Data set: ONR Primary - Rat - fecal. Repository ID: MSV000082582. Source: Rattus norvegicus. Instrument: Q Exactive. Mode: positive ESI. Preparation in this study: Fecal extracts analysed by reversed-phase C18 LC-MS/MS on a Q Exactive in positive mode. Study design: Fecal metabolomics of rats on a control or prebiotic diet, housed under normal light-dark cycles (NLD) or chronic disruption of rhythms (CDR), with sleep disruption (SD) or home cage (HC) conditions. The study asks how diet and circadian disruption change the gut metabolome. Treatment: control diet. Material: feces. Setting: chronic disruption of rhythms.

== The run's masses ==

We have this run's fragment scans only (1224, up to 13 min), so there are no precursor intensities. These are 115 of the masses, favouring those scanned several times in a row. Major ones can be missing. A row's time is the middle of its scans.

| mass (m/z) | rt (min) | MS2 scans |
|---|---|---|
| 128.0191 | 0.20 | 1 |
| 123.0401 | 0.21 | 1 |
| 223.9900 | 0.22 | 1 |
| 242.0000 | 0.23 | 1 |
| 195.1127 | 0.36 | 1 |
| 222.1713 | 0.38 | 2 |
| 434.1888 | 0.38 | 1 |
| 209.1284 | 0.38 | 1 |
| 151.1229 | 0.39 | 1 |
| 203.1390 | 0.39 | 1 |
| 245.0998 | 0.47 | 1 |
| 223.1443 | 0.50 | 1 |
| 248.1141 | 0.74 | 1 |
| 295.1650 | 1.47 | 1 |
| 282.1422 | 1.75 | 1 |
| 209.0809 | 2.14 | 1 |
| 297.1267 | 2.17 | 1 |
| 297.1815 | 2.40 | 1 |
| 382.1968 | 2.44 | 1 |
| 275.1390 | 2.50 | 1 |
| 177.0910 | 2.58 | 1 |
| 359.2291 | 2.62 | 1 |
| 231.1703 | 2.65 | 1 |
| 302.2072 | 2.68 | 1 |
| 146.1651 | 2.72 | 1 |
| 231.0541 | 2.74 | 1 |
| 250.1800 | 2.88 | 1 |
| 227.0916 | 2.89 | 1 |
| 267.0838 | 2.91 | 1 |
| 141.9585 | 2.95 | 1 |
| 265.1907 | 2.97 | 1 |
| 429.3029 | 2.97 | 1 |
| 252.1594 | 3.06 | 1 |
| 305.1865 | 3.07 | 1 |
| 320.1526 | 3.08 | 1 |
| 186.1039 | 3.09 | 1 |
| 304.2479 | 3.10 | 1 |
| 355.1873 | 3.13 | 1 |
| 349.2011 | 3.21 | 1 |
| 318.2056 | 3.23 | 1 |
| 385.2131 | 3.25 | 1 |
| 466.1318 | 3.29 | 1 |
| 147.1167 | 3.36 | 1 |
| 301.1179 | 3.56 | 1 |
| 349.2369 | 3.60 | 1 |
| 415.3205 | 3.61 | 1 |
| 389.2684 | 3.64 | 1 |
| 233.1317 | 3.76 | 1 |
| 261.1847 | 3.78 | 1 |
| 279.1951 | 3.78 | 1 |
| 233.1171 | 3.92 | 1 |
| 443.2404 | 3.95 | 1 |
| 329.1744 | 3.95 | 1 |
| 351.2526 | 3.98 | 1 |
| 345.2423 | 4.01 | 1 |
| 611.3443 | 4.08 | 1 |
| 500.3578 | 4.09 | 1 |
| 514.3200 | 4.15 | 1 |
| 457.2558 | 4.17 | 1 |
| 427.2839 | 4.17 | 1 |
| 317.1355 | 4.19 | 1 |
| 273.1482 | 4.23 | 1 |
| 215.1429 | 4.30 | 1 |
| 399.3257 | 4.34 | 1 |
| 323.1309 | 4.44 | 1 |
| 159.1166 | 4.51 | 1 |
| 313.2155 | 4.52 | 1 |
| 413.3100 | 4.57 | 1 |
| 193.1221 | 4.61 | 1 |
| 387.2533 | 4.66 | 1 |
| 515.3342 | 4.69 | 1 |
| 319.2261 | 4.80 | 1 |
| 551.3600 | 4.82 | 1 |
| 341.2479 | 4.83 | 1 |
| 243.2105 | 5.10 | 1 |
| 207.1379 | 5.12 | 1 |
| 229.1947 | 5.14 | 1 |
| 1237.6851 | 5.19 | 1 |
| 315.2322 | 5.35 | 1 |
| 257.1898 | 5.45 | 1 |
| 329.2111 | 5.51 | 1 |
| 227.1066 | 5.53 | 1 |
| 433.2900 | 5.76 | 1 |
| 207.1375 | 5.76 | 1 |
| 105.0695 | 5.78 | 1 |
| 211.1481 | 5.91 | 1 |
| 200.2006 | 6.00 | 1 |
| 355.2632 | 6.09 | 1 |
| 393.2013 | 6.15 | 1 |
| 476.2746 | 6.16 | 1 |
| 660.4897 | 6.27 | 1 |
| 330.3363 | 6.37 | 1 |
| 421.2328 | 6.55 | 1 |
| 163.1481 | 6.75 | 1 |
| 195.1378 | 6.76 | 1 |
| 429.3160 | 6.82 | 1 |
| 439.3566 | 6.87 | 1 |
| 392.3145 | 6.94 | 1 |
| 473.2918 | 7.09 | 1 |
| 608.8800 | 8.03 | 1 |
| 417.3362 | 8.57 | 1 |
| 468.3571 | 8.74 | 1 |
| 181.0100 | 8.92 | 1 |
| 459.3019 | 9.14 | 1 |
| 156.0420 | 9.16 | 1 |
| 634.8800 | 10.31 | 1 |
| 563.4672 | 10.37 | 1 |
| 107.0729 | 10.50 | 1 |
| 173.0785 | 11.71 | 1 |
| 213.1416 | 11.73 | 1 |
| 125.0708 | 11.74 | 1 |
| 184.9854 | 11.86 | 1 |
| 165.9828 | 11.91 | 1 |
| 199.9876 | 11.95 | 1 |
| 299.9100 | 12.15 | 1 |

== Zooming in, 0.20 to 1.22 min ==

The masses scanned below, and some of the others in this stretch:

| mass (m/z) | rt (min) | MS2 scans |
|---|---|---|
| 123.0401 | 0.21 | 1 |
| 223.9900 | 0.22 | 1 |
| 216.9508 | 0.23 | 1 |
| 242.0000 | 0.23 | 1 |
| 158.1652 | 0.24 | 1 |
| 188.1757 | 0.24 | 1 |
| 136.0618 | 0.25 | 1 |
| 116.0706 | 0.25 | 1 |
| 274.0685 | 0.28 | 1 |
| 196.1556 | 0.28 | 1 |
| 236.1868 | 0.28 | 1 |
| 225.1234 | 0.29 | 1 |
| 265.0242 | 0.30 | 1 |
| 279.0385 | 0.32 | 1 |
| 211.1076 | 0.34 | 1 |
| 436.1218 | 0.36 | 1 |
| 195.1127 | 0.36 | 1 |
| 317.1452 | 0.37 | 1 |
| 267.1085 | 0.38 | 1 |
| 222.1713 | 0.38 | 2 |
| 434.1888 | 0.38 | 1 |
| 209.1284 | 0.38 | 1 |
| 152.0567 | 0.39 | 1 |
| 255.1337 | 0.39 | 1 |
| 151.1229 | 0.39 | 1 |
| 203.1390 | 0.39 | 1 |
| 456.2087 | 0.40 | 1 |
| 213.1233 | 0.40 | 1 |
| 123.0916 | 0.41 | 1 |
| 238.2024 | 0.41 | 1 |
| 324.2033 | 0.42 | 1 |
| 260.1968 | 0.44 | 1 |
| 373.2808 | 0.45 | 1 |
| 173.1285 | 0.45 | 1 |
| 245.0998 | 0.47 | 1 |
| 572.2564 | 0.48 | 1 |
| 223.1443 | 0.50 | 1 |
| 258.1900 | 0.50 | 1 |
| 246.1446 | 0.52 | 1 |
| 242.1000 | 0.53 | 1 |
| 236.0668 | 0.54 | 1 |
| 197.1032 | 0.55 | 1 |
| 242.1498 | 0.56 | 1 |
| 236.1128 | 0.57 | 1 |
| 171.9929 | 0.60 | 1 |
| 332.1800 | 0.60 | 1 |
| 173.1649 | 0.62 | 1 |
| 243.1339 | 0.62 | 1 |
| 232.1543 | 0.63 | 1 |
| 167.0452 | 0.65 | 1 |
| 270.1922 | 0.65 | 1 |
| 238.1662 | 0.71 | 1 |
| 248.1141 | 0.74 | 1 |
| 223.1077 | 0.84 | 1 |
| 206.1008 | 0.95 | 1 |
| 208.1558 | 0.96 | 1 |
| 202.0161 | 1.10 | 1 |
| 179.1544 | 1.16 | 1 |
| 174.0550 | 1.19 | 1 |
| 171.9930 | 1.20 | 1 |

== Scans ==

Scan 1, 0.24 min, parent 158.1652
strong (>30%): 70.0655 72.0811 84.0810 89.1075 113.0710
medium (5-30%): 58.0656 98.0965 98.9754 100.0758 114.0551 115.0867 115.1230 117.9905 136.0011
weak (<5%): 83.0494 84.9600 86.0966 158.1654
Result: Ion C8H20N3+, likely [M+H]+ of C8H19N3; structure open.
Structure candidates for C8H19N3 [M+H]+, most likely first:
- NCC=CCNCCCCN (in silico), p=12%
- CNCCCNCC=CCN (in silico), p=3%
- other, p=85%
Fragment ions:
- 158.1654 C8H20N3+ (precursor)
- 115.1230 C6H15N2+
- 98.0965 C6H12N+
- 89.1075 C4H13N2+
- 86.0966 C5H12N+
- 84.0810 C5H10N+
- 72.0811 C4H10N+
- 70.0655 C4H8N+
- 58.0656 C3H8N+

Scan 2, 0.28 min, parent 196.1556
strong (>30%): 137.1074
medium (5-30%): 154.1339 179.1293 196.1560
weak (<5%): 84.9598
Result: Ion C9H18N5+, likely [M+H]+ of C9H17N5; structure open.
Fragment ions:
- 196.1560 C9H18N5+ (precursor)
- 179.1293 C9H15N4+
- 154.1339 C8H16N3+
- 137.1074 C8H13N2+

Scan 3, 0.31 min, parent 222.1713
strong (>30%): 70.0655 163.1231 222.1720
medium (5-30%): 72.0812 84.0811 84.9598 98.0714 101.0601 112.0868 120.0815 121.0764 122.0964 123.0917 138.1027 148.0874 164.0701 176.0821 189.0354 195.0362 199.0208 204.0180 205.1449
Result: Composition C11H20N5+; not identified further.
Fragment ions:
- 222.1720 C11H20N5+ (precursor)
- 205.1449 C11H17N4+
- 163.1231 C10H15N2+
- 148.0874 C8H10N3+
- 138.1027 C7H12N3+
- 123.0917 C7H11N2+
- 122.0964 C8H12N+
- 121.0764 C7H9N2+
- 120.0815 C8H10N+
- 112.0868 C5H10N3+
- 98.0714 C4H8N3+
- 84.0811 C5H10N+
- 72.0812 C4H10N+
- 70.0655 C4H8N+

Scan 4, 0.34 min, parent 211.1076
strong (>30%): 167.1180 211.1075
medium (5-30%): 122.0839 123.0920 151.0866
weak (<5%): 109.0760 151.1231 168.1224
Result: Composition C10H15N2O3+; not identified further.
Fragment ions:
- 211.1075 C10H15N2O3+ (precursor)
- 167.1180 C9H15N2O+
- 151.0866 C8H11N2O+
- 123.0920 C7H11N2+
- 109.0760 C6H9N2+

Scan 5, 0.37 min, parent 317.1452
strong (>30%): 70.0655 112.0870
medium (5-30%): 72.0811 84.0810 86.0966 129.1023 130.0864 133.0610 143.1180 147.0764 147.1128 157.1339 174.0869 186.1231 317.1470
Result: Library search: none. Ranked ion formulas (unconfirmed): C12H21N4O6+, score 0.57. If right, neutral C12H20N4O6, [M+H]+. If C12H21N4O6+: fragment formulas: 186.1231 C8H16N3O2+, 174.0869 C6H12N3O3+, 157.1339 C8H17N2O+, 147.1128 C6H15N2O2+, 147.0764 C5H11N2O3+, 143.1180 C7H15N2O+, 133.0610 C4H9N2O3+, 130.0864 C6H12NO2+, 129.1023 C6H13N2O+, 112.0870 C5H10N3+, 86.0966 C5H12N+, 84.0810 C5H10N+, 72.0811 C4H10N+, 70.0655 C4H8N+.

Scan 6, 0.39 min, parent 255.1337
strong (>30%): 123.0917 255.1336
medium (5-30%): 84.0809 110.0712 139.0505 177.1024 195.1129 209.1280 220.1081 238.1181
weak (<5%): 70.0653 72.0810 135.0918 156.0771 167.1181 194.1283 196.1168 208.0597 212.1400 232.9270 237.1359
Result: Composition C12H19N2O4+; not identified further.
Fragment ions:
- 255.1336 C12H19N2O4+ (precursor)
- 209.1280 C11H17N2O2+
- 195.1129 C10H15N2O2+
- 177.1024 C10H13N2O+
- 167.1181 C9H15N2O+
- 139.0505 C6H7N2O2+
- 135.0918 C8H11N2+
- 123.0917 C7H11N2+
- 84.0809 C5H10N+
- 72.0810 C4H10N+
- 70.0653 C4H8N+

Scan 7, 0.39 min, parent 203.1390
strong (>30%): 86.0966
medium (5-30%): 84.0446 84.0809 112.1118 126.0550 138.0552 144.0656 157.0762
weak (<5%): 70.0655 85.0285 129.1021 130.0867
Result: Composition C9H19N2O3+; not identified further.
Fragment ions:
- 144.0656 C6H10NO3+
- 130.0867 C6H12NO2+
- 129.1021 C6H13N2O+
- 126.0550 C6H8NO2+
- 112.1118 C7H14N+
- 86.0966 C5H12N+
- 85.0285 C4H5O2+
- 84.0809 C5H10N+
- 84.0446 C4H6NO+
- 70.0655 C4H8N+

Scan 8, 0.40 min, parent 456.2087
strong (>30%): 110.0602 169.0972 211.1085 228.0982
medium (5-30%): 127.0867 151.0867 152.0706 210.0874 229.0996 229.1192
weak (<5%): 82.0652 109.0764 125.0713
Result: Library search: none. Ranked ion formulas (unconfirmed): C19H30N5O8+, score 0.23. Fragments with one fitting formula: 169.0972 C8H13N2O2+, 152.0706 C8H10NO2+, 151.0867 C8H11N2O+, 127.0867 C6H11N2O+, 110.0602 C6H8NO+.

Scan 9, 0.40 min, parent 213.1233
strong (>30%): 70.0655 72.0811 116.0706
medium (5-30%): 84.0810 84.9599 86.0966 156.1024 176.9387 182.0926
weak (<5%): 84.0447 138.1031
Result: Ion C10H17N2O3+, likely [M+H]+ of C10H16N2O3; structure open. A better scan would help confirm this.
Fragment ions:
- 156.1024 C8H14NO2+
- 116.0706 C5H10NO2+
- 86.0966 C5H12N+
- 84.0810 C5H10N+
- 84.0447 C4H6NO+
- 72.0811 C4H10N+
- 70.0655 C4H8N+

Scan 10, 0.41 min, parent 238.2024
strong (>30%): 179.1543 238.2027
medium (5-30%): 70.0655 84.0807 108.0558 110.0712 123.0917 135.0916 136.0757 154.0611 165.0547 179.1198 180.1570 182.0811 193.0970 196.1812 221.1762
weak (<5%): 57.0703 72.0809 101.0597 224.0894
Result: Composition C12H24N5+; not identified further.
Fragment ions:
- 238.2027 C12H24N5+ (precursor)
- 221.1762 C12H21N4+
- 196.1812 C11H22N3+
- 179.1543 C11H19N2+
- 135.0916 C8H11N2+
- 123.0917 C7H11N2+
- 110.0712 C5H8N3+
- 108.0558 C5H6N3+
- 84.0807 C5H10N+
- 72.0809 C4H10N+
- 70.0655 C4H8N+
- 57.0703 C4H9+

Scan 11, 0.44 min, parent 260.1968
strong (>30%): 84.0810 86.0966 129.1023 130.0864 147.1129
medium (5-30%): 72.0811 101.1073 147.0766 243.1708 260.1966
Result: Composition C12H26N3O3+; not identified further. Class: Carboxylic acids and derivatives.
Fragment ions:
- 260.1966 C12H26N3O3+ (precursor)
- 243.1708 C12H23N2O3+
- 147.1129 C6H15N2O2+
- 147.0766 C5H11N2O3+
- 130.0864 C6H12NO2+
- 129.1023 C6H13N2O+
- 101.1073 C5H13N2+
- 86.0966 C5H12N+
- 84.0810 C5H10N+
- 72.0811 C4H10N+

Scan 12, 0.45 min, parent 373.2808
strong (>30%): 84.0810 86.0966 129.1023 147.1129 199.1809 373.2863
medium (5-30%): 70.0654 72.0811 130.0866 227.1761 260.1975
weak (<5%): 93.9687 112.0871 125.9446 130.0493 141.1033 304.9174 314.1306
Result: [M+H]+ of isoleucylisoleucyllysine (C18H36N4O4); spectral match. CCC(C)C(N)C(=O)NC(C(=O)NC(CCCCN)C(=O)O)C(C)CC No standard was run, so an isomer is possible.
Fragment ions:
- 260.1975 C12H26N3O3+
- 227.1761 C12H23N2O2+
- 199.1809 C11H23N2O+
- 147.1129 C6H15N2O2+
- 130.0866 C6H12NO2+
- 130.0493 C5H8NO3+
- 129.1023 C6H13N2O+
- 86.0966 C5H12N+
- 84.0810 C5H10N+
- 72.0811 C4H10N+
- 70.0654 C4H8N+

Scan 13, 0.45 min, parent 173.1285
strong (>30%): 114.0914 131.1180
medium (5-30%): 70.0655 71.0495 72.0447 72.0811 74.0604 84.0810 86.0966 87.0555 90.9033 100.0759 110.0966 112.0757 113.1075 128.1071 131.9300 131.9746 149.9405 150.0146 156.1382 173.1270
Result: Composition C8H17N2O2+; not identified further. Class: Carboxylic acids and derivatives. May be an in-source fragment.
Fragment ions:
- 173.1270 C8H17N2O2+ (precursor)
- 131.1180 C6H15N2O+
- 128.1071 C7H14NO+
- 114.0914 C6H12NO+
- 113.1075 C6H13N2+
- 112.0757 C6H10NO+
- 110.0966 C7H12N+
- 100.0759 C5H10NO+
- 87.0555 C3H7N2O+
- 86.0966 C5H12N+
- 84.0810 C5H10N+
- 74.0604 C3H8NO+
- 72.0811 C4H10N+
- 72.0447 C3H6NO+
- 71.0495 C4H7O+
- 70.0655 C4H8N+

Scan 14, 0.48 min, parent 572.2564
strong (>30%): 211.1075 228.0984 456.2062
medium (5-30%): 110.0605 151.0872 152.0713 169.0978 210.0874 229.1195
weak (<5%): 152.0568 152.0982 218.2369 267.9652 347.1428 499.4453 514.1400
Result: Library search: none. Ranked ion formulas (unconfirmed): C24H38N5O11+, score 0.10. Fragments with one fitting formula: 169.0978 C8H13N2O2+, 152.0713 C8H10NO2+, 151.0872 C8H11N2O+, 110.0605 C6H8NO+.

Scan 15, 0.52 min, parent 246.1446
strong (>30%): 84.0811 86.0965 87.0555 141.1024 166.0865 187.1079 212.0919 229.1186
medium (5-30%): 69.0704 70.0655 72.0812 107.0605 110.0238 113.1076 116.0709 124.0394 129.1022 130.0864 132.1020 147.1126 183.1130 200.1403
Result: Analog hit: aspartylleucine | CC(C)CC(NC(=O)C(N)CC(=O)O)C(=O)O | [M+H]+ | delta -0.9840 | +HN -O. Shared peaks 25, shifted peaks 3. So [M+H]+ of C10H19N3O4. The scaffold is a hypothesis.
Fragment ions:
- 229.1186 C10H17N2O4+
- 200.1403 C9H18N3O2+
- 187.1079 C8H15N2O3+
- 183.1130 C9H15N2O2+
- 166.0865 C9H12NO2+
- 141.1024 C7H13N2O+
- 132.1020 C6H14NO2+
- 129.1022 C6H13N2O+
- 124.0394 C6H6NO2+
- 116.0709 C5H10NO2+
- 113.1076 C6H13N2+
- 110.0238 C5H4NO2+
- 87.0555 C3H7N2O+
- 86.0965 C5H12N+
- 84.0811 C5H10N+
- 72.0812 C4H10N+
- 70.0655 C4H8N+
- 69.0704 C5H9+

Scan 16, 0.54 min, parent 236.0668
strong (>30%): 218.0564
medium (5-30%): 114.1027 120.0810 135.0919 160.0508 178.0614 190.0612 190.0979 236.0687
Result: Ion C10H10N3O4+, likely [M+H]+ of C10H9N3O4; structure open.
Fragment ions:
- 236.0687 C10H10N3O4+ (precursor)
- 218.0564 C10H8N3O3+
- 190.0612 C9H8N3O2+
- 178.0614 C8H8N3O2+
- 160.0508 C8H6N3O+
- 120.0810 C8H10N+

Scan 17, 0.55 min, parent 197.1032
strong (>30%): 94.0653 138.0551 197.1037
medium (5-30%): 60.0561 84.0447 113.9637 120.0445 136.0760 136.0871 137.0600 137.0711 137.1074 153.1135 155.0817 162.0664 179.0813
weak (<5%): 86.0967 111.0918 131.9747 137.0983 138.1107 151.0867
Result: Best ion formula, uncertain: C8H13N4O2+.
Fragment ions:
- 197.1037 C8H13N4O2+ (precursor)
- 162.0664 C8H8N3O+
- 155.0817 C7H11N2O2+
- 153.1135 C7H13N4+
- 138.0551 C7H8NO2+
- 137.0711 C7H9N2O+
- 136.0871 C7H10N3+
- 120.0445 C7H6NO+
- 111.0918 C6H11N2+
- 94.0653 C6H8N+
- 86.0967 C5H12N+
- 84.0447 C4H6NO+

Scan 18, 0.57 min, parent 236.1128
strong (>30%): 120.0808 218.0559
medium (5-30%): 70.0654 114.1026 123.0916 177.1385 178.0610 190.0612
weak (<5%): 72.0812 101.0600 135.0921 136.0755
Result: Best ion formula, uncertain: C9H18NO6+. A better scan would help confirm this.

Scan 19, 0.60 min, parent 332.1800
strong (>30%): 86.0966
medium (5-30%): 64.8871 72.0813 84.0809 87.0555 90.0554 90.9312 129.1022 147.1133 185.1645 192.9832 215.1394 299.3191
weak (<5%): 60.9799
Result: Ion C14H26N3O6+, likely [M+H]+ of C14H25N3O6; structure open. A better scan would help confirm this.
Fragment ions:
- 215.1394 C10H19N2O3+
- 185.1645 C10H21N2O+
- 147.1133 C6H15N2O2+
- 129.1022 C6H13N2O+
- 90.0554 C3H8NO2+
- 87.0555 C3H7N2O+
- 86.0966 C5H12N+
- 84.0809 C5H10N+
- 72.0813 C4H10N+

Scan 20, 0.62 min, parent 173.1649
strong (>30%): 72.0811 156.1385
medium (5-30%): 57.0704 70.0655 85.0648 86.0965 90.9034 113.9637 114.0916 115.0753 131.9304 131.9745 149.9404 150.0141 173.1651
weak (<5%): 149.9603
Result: Ion C9H21N2O+, likely [M+H]+ of C9H20N2O; structure open. Class: Carboximidic acids and derivatives.
Fragment ions:
- 173.1651 C9H21N2O+ (precursor)
- 156.1385 C9H18NO+
- 114.0916 C6H12NO+
- 86.0965 C5H12N+
- 85.0648 C5H9O+
- 72.0811 C4H10N+
- 70.0655 C4H8N+
- 57.0704 C4H9+

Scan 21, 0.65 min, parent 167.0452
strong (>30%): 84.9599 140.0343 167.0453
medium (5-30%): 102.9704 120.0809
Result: Ion C7H7N2O3+, likely [M+H]+ of C7H6N2O3; structure open.
Structure candidates for C7H6N2O3 [M+H]+, most likely first:
- 6-carbamoylpyridine-2-carboxylic acid, NC(=O)c1cccc(C(=O)O)n1, p=12%
- 2-carbamoylpyridine-4-carboxylic acid, NC(=O)c1cc(C(=O)O)ccn1, p=8%
- other, p=80%
Fragment ions:
- 167.0453 C7H7N2O3+ (precursor)
- 140.0343 C6H6NO3+

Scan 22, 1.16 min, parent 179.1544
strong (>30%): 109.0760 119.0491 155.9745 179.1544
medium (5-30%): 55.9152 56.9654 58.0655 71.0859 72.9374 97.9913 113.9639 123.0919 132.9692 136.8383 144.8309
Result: Composition C11H19N2+; not identified further.

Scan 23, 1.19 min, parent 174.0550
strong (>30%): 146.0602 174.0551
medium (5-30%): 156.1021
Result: Ion C10H8NO2+, likely [M+H]+ of C10H7NO2; structure open.
Structure candidates for C10H7NO2 [M+H]+, most likely first:
- 2-quinolinecarboxylic acid, O=C(O)c1ccc2ccccc2n1, p=48%
- other, p=52%
Fragment ions:
- 174.0551 C10H8NO2+ (precursor)
- 146.0602 C9H8NO+

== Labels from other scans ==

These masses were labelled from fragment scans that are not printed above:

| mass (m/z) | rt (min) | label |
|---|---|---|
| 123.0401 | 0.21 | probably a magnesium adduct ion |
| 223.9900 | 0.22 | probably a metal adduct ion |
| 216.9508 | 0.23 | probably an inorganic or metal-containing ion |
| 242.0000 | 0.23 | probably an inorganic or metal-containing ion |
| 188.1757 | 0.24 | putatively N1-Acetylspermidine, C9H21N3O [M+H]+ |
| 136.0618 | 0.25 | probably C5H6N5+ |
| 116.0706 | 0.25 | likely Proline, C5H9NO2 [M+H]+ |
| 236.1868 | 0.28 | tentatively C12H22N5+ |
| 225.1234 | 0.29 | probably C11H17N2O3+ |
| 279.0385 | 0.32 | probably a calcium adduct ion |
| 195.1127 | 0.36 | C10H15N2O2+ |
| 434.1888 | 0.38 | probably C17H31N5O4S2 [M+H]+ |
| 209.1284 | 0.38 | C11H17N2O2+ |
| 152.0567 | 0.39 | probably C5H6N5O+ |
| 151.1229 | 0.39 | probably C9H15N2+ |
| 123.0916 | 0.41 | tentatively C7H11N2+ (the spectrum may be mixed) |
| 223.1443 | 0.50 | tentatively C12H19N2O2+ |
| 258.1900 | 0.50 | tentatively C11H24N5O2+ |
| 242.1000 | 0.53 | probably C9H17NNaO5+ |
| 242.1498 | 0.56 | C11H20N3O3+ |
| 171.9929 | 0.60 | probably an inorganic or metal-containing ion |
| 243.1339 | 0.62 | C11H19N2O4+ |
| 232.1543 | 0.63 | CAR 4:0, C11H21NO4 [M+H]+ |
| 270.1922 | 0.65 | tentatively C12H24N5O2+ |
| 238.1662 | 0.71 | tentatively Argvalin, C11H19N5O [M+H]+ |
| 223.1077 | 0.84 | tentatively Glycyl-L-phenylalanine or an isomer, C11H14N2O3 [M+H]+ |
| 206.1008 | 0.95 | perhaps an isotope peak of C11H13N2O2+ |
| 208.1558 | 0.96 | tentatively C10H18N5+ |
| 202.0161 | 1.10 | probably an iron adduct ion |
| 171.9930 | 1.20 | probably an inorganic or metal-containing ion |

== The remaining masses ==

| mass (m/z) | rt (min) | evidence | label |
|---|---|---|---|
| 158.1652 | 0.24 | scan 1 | probably C8H19N3 [M+H]+ |
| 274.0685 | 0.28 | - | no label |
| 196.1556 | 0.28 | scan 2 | probably C9H17N5 [M+H]+ |
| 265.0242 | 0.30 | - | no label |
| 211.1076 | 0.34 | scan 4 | C10H15N2O3+ |
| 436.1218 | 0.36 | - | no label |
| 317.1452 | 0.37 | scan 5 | no label |
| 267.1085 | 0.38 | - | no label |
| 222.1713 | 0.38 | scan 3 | C11H20N5+ |
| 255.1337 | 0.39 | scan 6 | C12H19N2O4+ |
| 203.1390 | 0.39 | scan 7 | C9H19N2O3+ |
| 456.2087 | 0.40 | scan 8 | no label |
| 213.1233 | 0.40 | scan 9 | probably C10H16N2O3 [M+H]+ |
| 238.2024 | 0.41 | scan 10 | C12H24N5+ |
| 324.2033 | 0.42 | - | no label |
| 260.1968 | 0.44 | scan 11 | C12H26N3O3+ |
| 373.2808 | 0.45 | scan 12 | putatively isoleucylisoleucyllysine or an isomer, C18H36N4O4 [M+H]+ |
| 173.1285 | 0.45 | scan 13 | C8H17N2O2+ |
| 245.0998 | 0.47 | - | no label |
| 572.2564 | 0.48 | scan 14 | no label |
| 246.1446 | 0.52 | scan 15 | probably C10H19N3O4 [M+H]+ |
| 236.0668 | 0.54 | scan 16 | probably C10H9N3O4 [M+H]+ |
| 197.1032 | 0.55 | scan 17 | tentatively C8H13N4O2+ |
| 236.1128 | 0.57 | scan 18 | tentatively C9H18NO6+ |
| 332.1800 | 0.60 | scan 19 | probably C14H25N3O6 [M+H]+ |
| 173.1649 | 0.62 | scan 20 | probably C9H20N2O [M+H]+ |
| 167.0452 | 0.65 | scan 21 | probably C7H6N2O3 [M+H]+ |
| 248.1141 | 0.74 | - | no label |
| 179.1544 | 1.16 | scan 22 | probably C11H19N2+ |
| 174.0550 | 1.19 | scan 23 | probably C10H7NO2 [M+H]+ |